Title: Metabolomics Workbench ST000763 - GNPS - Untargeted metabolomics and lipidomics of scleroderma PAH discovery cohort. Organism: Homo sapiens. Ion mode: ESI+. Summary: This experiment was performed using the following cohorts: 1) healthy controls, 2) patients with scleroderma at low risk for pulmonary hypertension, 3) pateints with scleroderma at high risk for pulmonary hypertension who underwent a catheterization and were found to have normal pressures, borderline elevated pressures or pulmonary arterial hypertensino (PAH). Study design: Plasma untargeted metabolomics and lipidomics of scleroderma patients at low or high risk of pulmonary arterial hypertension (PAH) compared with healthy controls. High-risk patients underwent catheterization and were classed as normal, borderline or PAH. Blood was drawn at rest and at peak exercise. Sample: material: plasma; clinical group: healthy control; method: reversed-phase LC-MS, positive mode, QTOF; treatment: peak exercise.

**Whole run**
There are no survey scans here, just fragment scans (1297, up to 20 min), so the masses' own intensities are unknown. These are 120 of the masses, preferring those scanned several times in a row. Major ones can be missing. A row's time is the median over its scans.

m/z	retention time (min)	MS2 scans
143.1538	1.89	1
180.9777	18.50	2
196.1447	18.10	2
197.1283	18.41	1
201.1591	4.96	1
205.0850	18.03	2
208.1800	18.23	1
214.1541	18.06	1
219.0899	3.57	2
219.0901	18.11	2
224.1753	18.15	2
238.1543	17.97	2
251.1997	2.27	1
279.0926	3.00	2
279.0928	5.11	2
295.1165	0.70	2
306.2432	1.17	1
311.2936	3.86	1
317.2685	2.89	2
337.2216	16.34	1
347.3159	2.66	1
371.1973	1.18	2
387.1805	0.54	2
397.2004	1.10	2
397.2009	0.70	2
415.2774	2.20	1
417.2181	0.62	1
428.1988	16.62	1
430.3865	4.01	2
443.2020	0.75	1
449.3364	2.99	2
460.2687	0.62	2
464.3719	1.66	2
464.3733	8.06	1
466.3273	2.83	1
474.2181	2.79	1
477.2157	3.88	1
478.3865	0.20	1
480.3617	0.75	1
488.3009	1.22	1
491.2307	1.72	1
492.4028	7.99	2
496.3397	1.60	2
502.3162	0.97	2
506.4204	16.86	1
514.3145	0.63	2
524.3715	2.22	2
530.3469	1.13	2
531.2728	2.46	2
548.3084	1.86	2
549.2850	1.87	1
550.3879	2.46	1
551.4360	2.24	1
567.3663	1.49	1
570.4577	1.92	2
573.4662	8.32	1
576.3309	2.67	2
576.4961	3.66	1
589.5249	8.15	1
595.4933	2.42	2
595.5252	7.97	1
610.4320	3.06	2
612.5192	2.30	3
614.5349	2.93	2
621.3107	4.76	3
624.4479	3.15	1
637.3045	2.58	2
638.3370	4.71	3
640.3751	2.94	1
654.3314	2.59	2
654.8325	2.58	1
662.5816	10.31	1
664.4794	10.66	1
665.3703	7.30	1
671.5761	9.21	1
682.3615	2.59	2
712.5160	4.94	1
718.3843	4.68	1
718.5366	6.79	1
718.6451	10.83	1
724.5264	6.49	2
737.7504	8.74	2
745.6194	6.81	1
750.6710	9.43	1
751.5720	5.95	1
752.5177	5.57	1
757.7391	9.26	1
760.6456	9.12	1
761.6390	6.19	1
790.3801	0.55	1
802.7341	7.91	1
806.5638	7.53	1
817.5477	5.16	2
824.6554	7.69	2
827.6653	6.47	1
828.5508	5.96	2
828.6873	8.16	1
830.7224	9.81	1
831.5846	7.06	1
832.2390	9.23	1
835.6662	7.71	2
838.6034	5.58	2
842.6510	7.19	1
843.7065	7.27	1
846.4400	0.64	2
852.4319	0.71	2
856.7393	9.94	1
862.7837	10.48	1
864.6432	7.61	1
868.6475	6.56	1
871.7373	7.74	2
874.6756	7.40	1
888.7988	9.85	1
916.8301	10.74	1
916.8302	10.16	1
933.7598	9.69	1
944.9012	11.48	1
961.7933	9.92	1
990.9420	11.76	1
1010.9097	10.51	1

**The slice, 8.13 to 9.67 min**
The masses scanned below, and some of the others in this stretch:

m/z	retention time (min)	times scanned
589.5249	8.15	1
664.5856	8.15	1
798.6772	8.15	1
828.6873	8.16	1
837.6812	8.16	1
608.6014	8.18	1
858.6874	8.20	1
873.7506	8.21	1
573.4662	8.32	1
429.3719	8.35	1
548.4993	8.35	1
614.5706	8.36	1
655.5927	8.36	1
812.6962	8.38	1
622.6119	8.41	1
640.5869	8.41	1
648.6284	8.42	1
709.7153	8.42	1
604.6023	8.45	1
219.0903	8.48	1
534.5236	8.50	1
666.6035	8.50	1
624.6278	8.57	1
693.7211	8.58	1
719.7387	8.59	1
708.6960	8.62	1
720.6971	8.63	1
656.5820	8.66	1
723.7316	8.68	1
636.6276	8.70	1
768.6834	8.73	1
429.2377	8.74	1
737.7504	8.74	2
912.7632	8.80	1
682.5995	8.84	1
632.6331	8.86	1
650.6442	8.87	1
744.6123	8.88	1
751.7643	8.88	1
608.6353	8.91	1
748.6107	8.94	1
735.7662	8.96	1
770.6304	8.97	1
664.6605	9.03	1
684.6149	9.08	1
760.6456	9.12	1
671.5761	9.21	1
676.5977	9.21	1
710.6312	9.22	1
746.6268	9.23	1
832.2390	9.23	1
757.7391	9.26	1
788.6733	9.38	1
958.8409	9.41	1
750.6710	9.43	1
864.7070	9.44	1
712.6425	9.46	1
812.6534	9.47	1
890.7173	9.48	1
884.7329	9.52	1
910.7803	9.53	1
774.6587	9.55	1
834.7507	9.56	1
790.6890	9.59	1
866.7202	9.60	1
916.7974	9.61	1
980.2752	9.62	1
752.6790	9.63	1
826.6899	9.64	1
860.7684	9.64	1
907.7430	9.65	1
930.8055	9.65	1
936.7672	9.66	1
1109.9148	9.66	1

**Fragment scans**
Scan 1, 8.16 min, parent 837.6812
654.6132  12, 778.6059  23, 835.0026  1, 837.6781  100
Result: Lipid SM 42:1;O2 (C47H95N2O6P, [M+Na]+); chains and positions are not fixed. Estimated probability 0.94.
Peaks: m/z 837.6781 C47H95N2NaO6P+ (precursor); m/z 778.6059 C44H86NNaO6P+ (loss of C3H9N)

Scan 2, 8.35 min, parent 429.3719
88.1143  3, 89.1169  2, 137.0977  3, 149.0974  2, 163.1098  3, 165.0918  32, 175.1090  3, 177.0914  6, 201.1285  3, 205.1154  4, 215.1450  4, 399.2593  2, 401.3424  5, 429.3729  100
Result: Composition C29H49O2+; not identified further. Estimated probability 0.98.
Peaks: m/z 429.3729 C29H49O2+ (precursor); m/z 401.3424 C27H45O2+ (loss of C2H4); m/z 201.1285 C14H17O+; m/z 177.0914 C11H13O2+; m/z 165.0918 C10H13O2+; m/z 149.0974 C10H13O+

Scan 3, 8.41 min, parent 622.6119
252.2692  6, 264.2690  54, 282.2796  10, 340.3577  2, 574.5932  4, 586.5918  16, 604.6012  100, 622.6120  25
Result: Fragments are those of a ceramide. Mass fits Cer 18:1;O2/22:0, C40H79NO3, as [M+H]+. Double-bond positions are not determined.
Peaks: m/z 622.6120 C40H80NO3+ (precursor); m/z 604.6012 C40H78NO2+ (loss of H2O); m/z 586.5918 C40H76NO+ (loss of 2 H2O); m/z 574.5932 C39H76NO+ (loss of CH4O2); m/z 282.2796 C18H36NO+; m/z 264.2690 C18H34N+; m/z 252.2692 C17H34N+

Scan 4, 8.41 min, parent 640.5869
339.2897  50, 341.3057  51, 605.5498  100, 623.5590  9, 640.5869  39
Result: Fragments are those of a diacylglycerol. Mass fits DG 18:0_18:1, C39H74O5, as [M+NH4]+.
Peaks: m/z 640.5869 C39H78NO5+ (precursor); m/z 623.5590 C39H75O5+ (loss of NH3); m/z 605.5498 C39H73O4+ (loss of H2O + NH3); m/z 341.3057 C21H41O3+; m/z 339.2897 C21H39O3+

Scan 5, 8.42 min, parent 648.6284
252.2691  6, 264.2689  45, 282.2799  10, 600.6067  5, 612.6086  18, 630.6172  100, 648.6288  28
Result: Fragments are those of a ceramide. Mass fits Cer 18:1;O2/24:1, C42H81NO3, as [M+H]+. Double-bond positions are not determined.
Peaks: m/z 648.6288 C42H82NO3+ (precursor); m/z 630.6172 C42H80NO2+ (loss of H2O); m/z 612.6086 C42H78NO+ (loss of 2 H2O); m/z 600.6067 C41H78NO+ (loss of CH4O2); m/z 282.2799 C18H36NO+; m/z 264.2689 C18H34N+; m/z 252.2691 C17H34N+

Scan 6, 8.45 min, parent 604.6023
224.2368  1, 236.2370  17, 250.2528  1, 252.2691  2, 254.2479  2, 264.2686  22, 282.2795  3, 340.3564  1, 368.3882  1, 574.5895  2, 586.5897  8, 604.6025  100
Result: Comes out with scan 3, and together they fit one molecule, C40H79NO3, as [M+H]+ there and [M+H-H2O]+ here. The ion is then C40H78NO2+.
Peaks: m/z 604.6025 C40H78NO2+ (precursor); m/z 282.2795 C18H36NO+; m/z 264.2686 C18H34N+; m/z 254.2479 C16H32NO+; m/z 252.2691 C17H34N+; m/z 250.2528 C17H32N+; m/z 236.2370 C16H30N+; m/z 224.2368 C15H30N+

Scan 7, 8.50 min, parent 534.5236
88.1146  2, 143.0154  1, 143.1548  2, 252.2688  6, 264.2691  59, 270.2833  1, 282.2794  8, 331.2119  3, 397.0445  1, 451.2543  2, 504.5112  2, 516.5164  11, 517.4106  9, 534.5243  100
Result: Fragments are those of a ceramide. Mass fits Cer 18:1;O2/17:0, C35H69NO3, as [M+H-H2O]+.
Peaks: m/z 534.5243 C35H68NO2+ (precursor); m/z 516.5164 C35H66NO+ (loss of H2O); m/z 282.2794 C18H36NO+; m/z 264.2691 C18H34N+; m/z 252.2688 C17H34N+

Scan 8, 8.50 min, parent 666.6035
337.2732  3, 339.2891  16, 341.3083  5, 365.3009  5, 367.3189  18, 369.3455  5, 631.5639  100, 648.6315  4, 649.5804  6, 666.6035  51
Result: Likely formula C41H76O5 ([M+NH4]+, ion C41H80NO5+). Estimated probability 0.99.
Peaks: m/z 666.6035 C41H80NO5+ (precursor); m/z 649.5804 C41H77O5+ (loss of NH3); m/z 631.5639 C41H75O4+ (loss of H2O + NH3); m/z 339.2891 C21H39O3+

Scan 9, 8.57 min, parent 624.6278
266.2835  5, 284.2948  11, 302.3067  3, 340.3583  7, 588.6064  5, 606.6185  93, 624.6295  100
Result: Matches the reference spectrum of Cer 40:0;O2: C40H81NO3, ion [M+H]+. Only the total of carbons and double bonds is known. Compound class: ceramide.
Peaks: m/z 624.6295 C40H82NO3+ (precursor); m/z 606.6185 C40H80NO2+ (loss of H2O); m/z 588.6064 C40H78NO+ (loss of 2 H2O); m/z 340.3583 C22H46NO+; m/z 302.3067 C18H40NO2+; m/z 284.2948 C18H38NO+; m/z 266.2835 C18H36N+

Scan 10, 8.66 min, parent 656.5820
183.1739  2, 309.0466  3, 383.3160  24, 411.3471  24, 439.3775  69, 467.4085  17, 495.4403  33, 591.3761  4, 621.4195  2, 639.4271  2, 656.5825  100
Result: [M+NH4]+ of TG 36:0, C39H74O6 (rule-based lipid annotation).
Peaks: m/z 656.5825 C39H78NO6+ (precursor); m/z 495.4403 C31H59O4+; m/z 467.4085 C29H55O4+; m/z 439.3775 C27H51O4+; m/z 411.3471 C25H47O4+; m/z 383.3160 C23H43O4+

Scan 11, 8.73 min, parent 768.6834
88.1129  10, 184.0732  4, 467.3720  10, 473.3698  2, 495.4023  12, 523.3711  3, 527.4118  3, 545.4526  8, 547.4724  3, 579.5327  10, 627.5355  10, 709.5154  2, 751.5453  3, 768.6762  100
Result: Low-mass fragments fit 88.1129 C5H14N+.

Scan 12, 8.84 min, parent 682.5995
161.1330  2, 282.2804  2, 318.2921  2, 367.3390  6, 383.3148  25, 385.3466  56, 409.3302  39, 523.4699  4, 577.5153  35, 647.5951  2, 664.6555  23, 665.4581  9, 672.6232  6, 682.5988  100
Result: Tentative composition C41H80NO6+.

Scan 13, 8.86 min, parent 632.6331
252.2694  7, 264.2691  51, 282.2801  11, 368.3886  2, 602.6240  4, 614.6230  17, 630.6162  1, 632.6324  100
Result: Composition C42H82NO2+; not identified further. Estimated probability 1.00. Likely class: Sphingolipids.
Peaks: m/z 632.6324 C42H82NO2+ (precursor); m/z 614.6230 C42H80NO+ (loss of H2O); m/z 602.6240 C41H80NO+ (loss of CH2O); m/z 368.3886 C24H50NO+; m/z 282.2801 C18H36NO+; m/z 264.2691 C18H34N+; m/z 252.2694 C17H34N+

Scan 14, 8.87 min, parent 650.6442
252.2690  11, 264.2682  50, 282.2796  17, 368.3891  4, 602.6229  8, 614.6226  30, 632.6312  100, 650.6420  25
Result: Fragments are those of a ceramide. Mass fits Cer 18:1;O2/24:0, C42H83NO3, as [M+H]+. Double-bond positions are not determined.
Peaks: m/z 650.6420 C42H84NO3+ (precursor); m/z 614.6226 C42H80NO+ (loss of 2 H2O); m/z 602.6229 C41H80NO+ (loss of CH4O2); m/z 368.3891 C24H50NO+; m/z 282.2796 C18H36NO+; m/z 264.2682 C18H34N+; m/z 252.2690 C17H34N+

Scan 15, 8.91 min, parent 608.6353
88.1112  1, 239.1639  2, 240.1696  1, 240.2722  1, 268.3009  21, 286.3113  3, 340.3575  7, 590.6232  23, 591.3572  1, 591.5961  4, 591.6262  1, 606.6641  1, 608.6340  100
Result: Likely formula C40H81NO2 ([M+H]+, ion C40H82NO2+). Estimated probability 0.98.
Peaks: m/z 608.6340 C40H82NO2+ (precursor); m/z 590.6232 C40H80NO+ (loss of H2O); m/z 340.3575 C22H46NO+; m/z 286.3113 C18H40NO+; m/z 268.3009 C18H38N+

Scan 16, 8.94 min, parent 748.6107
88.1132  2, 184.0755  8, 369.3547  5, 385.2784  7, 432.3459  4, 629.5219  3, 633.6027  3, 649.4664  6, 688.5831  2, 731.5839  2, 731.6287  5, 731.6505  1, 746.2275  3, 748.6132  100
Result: Losses from the precursor: NH3 to 731.5839. Low-mass fragments fit 88.1132 C5H14N+.

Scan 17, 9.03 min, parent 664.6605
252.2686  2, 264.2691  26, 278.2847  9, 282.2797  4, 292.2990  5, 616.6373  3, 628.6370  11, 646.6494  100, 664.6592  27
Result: Likely formula C43H85NO3 ([M+H]+, ion C43H86NO3+). Estimated probability 0.99. Likely class: Sphingolipids.
Peaks: m/z 664.6592 C43H86NO3+ (precursor); m/z 646.6494 C43H84NO2+ (loss of H2O); m/z 628.6370 C43H82NO+ (loss of 2 H2O); m/z 292.2990 C20H38N+; m/z 278.2847 C19H36N+; m/z 264.2691 C18H34N+

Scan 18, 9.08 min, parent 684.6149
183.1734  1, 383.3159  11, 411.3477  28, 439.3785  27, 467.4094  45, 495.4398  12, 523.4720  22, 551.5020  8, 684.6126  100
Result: [M+NH4]+ of TG 38:0, C41H78O6 (rule-based lipid annotation).
Peaks: m/z 684.6126 C41H82NO6+ (precursor); m/z 551.5020 C35H67O4+; m/z 523.4720 C33H63O4+; m/z 495.4398 C31H59O4+; m/z 467.4094 C29H55O4+; m/z 439.3785 C27H51O4+; m/z 411.3477 C25H47O4+; m/z 383.3159 C23H43O4+

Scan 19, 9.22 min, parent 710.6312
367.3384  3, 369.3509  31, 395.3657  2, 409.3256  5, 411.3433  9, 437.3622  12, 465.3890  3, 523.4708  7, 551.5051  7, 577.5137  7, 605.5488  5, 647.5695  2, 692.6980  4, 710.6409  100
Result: triacylglycerol; TG 40:1; C43H80O6; [M+NH4]+.
Peaks: m/z 605.5488 C39H73O4+; m/z 551.5051 C35H67O4+; m/z 523.4708 C33H63O4+; m/z 437.3622 C27H49O4+; m/z 369.3509 C27H45+; m/z 367.3384 C27H43+

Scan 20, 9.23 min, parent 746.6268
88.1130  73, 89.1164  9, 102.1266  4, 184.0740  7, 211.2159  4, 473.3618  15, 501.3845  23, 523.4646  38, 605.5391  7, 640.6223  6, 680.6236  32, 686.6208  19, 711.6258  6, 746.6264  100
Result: Composition C46H84NO6+; not identified further. Estimated probability 0.93. Likely class: Glycerolipids. This scan alone may not settle the call.
Peaks: m/z 746.6264 C46H84NO6+ (precursor); m/z 686.6208 C45H82O4+•; m/z 680.6236 C42H82NO5+ (loss of C4H2O); m/z 501.3845 C31H51NO4+•; m/z 473.3618 C30H49O4+

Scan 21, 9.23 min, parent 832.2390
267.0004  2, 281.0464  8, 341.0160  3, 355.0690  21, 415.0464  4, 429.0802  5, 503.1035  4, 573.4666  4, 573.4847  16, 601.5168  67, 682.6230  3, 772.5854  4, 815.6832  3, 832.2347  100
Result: Reads as siloxane background ion. This scan alone may not settle the call. Estimated probability 0.93.

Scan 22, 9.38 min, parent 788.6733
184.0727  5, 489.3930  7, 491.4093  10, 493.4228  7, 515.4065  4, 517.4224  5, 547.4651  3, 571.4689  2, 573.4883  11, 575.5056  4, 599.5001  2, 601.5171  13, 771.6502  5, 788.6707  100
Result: [M+NH4]+ of TG 46:4, C49H86O6 (rule-based lipid annotation).
Peaks: m/z 788.6707 C49H90NO6+ (precursor); m/z 771.6502 C49H87O6+ (loss of NH3); m/z 601.5171 C39H69O4+; m/z 575.5056 C37H67O4+; m/z 573.4883 C37H65O4+; m/z 491.4093 C31H55O4+; m/z 489.3930 C31H53O4+

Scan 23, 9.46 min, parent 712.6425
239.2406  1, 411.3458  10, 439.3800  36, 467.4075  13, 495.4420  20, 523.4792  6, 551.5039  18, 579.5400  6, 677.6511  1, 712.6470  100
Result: Lipid: TG 40:0 (C43H82O6, [M+NH4]+). Only the total of carbons and double bonds is known.
Peaks: m/z 712.6470 C43H86NO6+ (precursor); m/z 579.5400 C40H69NO+•; m/z 551.5039 C35H67O4+; m/z 495.4420 C31H59O4+; m/z 439.3800 C27H51O4+; m/z 411.3458 C25H47O4+

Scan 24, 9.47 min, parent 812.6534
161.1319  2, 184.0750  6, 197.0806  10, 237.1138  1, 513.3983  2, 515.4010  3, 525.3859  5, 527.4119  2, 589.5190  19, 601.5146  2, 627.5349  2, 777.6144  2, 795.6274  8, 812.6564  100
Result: Losses from the precursor: NH3 to 795.6274. Low-mass fragments fit 161.1319 C12H17+.

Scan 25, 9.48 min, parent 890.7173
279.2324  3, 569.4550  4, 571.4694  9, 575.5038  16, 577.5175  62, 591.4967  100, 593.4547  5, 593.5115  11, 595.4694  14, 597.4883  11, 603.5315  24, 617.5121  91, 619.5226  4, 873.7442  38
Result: Tentative composition C57H96NO6+.
Peaks: m/z 617.5121 C39H69O5+; m/z 597.4883 C39H65O4+; m/z 593.4547 C39H61O4+; m/z 591.4967 C37H67O5+; m/z 577.5175 C37H69O4+; m/z 575.5038 C37H67O4+

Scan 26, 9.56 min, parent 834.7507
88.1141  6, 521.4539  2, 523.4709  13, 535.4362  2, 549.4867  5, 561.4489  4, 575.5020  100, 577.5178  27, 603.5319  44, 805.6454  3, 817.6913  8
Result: triacylglycerol; TG 49:2; C52H96O6; [M+NH4]+. Sum composition; the individual chains are not resolved.
Peaks: m/z 577.5178 C37H69O4+; m/z 575.5020 C37H67O4+; m/z 549.4867 C35H65O4+; m/z 523.4709 C33H63O4+

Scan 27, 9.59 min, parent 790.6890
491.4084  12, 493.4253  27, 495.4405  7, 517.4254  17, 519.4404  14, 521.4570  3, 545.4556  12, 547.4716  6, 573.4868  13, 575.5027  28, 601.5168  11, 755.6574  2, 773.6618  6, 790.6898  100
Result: [M+NH4]+ of TG 46:3, C49H88O6 (rule-based lipid annotation).
Peaks: m/z 790.6898 C49H92NO6+ (precursor); m/z 755.6574 C49H87O5+ (loss of H2O + NH3); m/z 601.5168 C39H69O4+; m/z 575.5027 C37H67O4+; m/z 573.4868 C37H65O4+; m/z 547.4716 C35H63O4+; m/z 545.4556 C35H61O4+; m/z 521.4570 C33H61O4+; m/z 519.4404 C33H59O4+; m/z 517.4254 C33H57O4+; m/z 495.4405 C31H59O4+; m/z 493.4253 C31H57O4+; m/z 491.4084 C31H55O4+

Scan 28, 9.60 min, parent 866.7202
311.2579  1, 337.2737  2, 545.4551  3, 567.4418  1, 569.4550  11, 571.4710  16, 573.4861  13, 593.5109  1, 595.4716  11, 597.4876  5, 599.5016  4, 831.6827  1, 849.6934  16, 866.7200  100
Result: Level 3: TG 52:7 | C55H92O6 | [M+NH4]+.
Peaks: m/z 866.7200 C55H96NO6+ (precursor); m/z 599.5016 C39H67O4+; m/z 597.4876 C39H65O4+; m/z 595.4716 C39H63O4+; m/z 573.4861 C37H65O4+; m/z 571.4710 C37H63O4+; m/z 569.4550 C37H61O4+; m/z 567.4418 C37H59O4+; m/z 545.4551 C35H61O4+; m/z 337.2737 C21H37O3+; m/z 311.2579 C19H35O3+

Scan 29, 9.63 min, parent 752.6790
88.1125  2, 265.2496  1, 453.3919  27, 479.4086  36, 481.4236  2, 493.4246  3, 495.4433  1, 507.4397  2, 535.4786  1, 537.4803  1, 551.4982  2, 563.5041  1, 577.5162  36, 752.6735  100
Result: Lipid: TG 43:1 (C46H86O6, [M+NH4]+).
Peaks: m/z 752.6735 C46H90NO6+ (precursor); m/z 507.4397 C32H59O4+; m/z 493.4246 C31H57O4+; m/z 481.4236 C30H57O4+; m/z 479.4086 C30H55O4+; m/z 88.1125 C5H14N+

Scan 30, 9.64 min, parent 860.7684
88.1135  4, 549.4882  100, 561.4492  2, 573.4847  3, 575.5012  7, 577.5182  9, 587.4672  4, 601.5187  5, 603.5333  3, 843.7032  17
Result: Likely formula C54H98O6 ([M+NH4]+, ion C54H102NO6+). Estimated probability 0.95. Likely class: Glycerolipids.
Peaks: m/z 601.5187 C39H69O4+; m/z 577.5182 C37H69O4+; m/z 549.4882 C35H65O4+

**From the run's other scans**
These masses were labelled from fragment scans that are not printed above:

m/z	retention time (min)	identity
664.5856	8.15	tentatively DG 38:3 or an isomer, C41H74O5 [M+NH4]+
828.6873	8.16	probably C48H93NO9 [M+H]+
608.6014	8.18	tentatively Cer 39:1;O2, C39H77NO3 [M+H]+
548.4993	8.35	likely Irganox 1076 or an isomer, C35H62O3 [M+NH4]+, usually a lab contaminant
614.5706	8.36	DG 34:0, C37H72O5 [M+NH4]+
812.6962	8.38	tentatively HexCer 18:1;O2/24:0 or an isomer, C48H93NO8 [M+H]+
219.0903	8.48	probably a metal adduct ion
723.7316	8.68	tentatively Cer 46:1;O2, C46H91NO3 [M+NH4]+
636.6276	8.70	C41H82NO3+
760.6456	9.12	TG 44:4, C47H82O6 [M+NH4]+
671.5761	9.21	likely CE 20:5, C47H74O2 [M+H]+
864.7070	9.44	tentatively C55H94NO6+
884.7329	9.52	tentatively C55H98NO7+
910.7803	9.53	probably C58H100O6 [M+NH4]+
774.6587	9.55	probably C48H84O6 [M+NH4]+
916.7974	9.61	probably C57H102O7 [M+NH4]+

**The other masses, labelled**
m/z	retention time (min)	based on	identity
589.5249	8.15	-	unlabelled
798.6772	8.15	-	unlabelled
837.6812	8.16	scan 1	SM 42:1;O2, C47H95N2O6P [M+Na]+
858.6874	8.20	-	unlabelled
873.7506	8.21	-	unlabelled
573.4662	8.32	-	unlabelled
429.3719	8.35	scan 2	C29H49O2+
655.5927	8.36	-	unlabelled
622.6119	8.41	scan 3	Cer 18:1;O2/22:0, C40H79NO3 [M+H]+
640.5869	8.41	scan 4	DG 18:0_18:1, C39H74O5 [M+NH4]+
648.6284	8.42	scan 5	Cer 18:1;O2/24:1, C42H81NO3 [M+H]+
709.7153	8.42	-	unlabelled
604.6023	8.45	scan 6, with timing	probably [M+H-H2O]+ of the molecule that gives 622.6119 (Cer 18:1;O2/22:0)
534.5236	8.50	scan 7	Cer 18:1;O2/17:0, C35H69NO3 [M+H-H2O]+
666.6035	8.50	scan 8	probably C41H76O5 [M+NH4]+
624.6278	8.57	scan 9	putatively Cer 40:0;O2, C40H81NO3 [M+H]+
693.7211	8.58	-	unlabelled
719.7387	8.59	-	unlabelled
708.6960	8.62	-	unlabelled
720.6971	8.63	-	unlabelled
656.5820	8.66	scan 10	TG 36:0, C39H74O6 [M+NH4]+
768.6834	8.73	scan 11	unlabelled
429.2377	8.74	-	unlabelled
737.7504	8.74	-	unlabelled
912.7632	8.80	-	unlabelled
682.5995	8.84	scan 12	tentatively C41H80NO6+
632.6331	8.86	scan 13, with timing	probably [M+H-H2O]+ of the molecule that gives 650.6442 (Cer 18:1;O2/24:0)
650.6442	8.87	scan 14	Cer 18:1;O2/24:0, C42H83NO3 [M+H]+
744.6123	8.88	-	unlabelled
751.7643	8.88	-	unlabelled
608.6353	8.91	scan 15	probably C40H81NO2 [M+H]+
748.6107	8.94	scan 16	unlabelled
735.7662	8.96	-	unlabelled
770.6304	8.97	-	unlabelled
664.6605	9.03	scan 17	probably C43H85NO3 [M+H]+
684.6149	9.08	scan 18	TG 38:0, C41H78O6 [M+NH4]+
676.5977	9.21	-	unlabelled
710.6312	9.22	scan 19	TG 40:1, C43H80O6 [M+NH4]+
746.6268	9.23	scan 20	probably C46H84NO6+
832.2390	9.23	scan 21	probably a siloxane background ion
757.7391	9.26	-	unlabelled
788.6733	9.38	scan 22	TG 46:4, C49H86O6 [M+NH4]+
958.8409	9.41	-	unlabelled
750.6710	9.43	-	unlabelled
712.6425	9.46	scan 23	TG 40:0, C43H82O6 [M+NH4]+
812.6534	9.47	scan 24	unlabelled
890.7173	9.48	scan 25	tentatively C57H96NO6+
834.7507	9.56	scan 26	TG 49:2, C52H96O6 [M+NH4]+
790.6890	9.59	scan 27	TG 46:3, C49H88O6 [M+NH4]+
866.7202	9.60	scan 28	TG 52:7, C55H92O6 [M+NH4]+
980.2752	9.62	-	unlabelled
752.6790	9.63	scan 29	TG 43:1, C46H86O6 [M+NH4]+
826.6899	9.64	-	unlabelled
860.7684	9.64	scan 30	probably C54H98O6 [M+NH4]+
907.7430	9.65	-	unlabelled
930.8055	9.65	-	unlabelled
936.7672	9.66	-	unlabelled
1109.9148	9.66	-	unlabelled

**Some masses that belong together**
- At 8.41 min, 2 masses probably come from one molecule, Cer 18:1;O2/22:0 (C40H79NO3): 622.6119 [M+H]+ and 604.6023 [M+H-H2O]+.
- At 8.87 min, 2 masses probably come from one molecule, Cer 18:1;O2/24:0 (C42H83NO3): 650.6442 [M+H]+ and 632.6331 [M+H-H2O]+.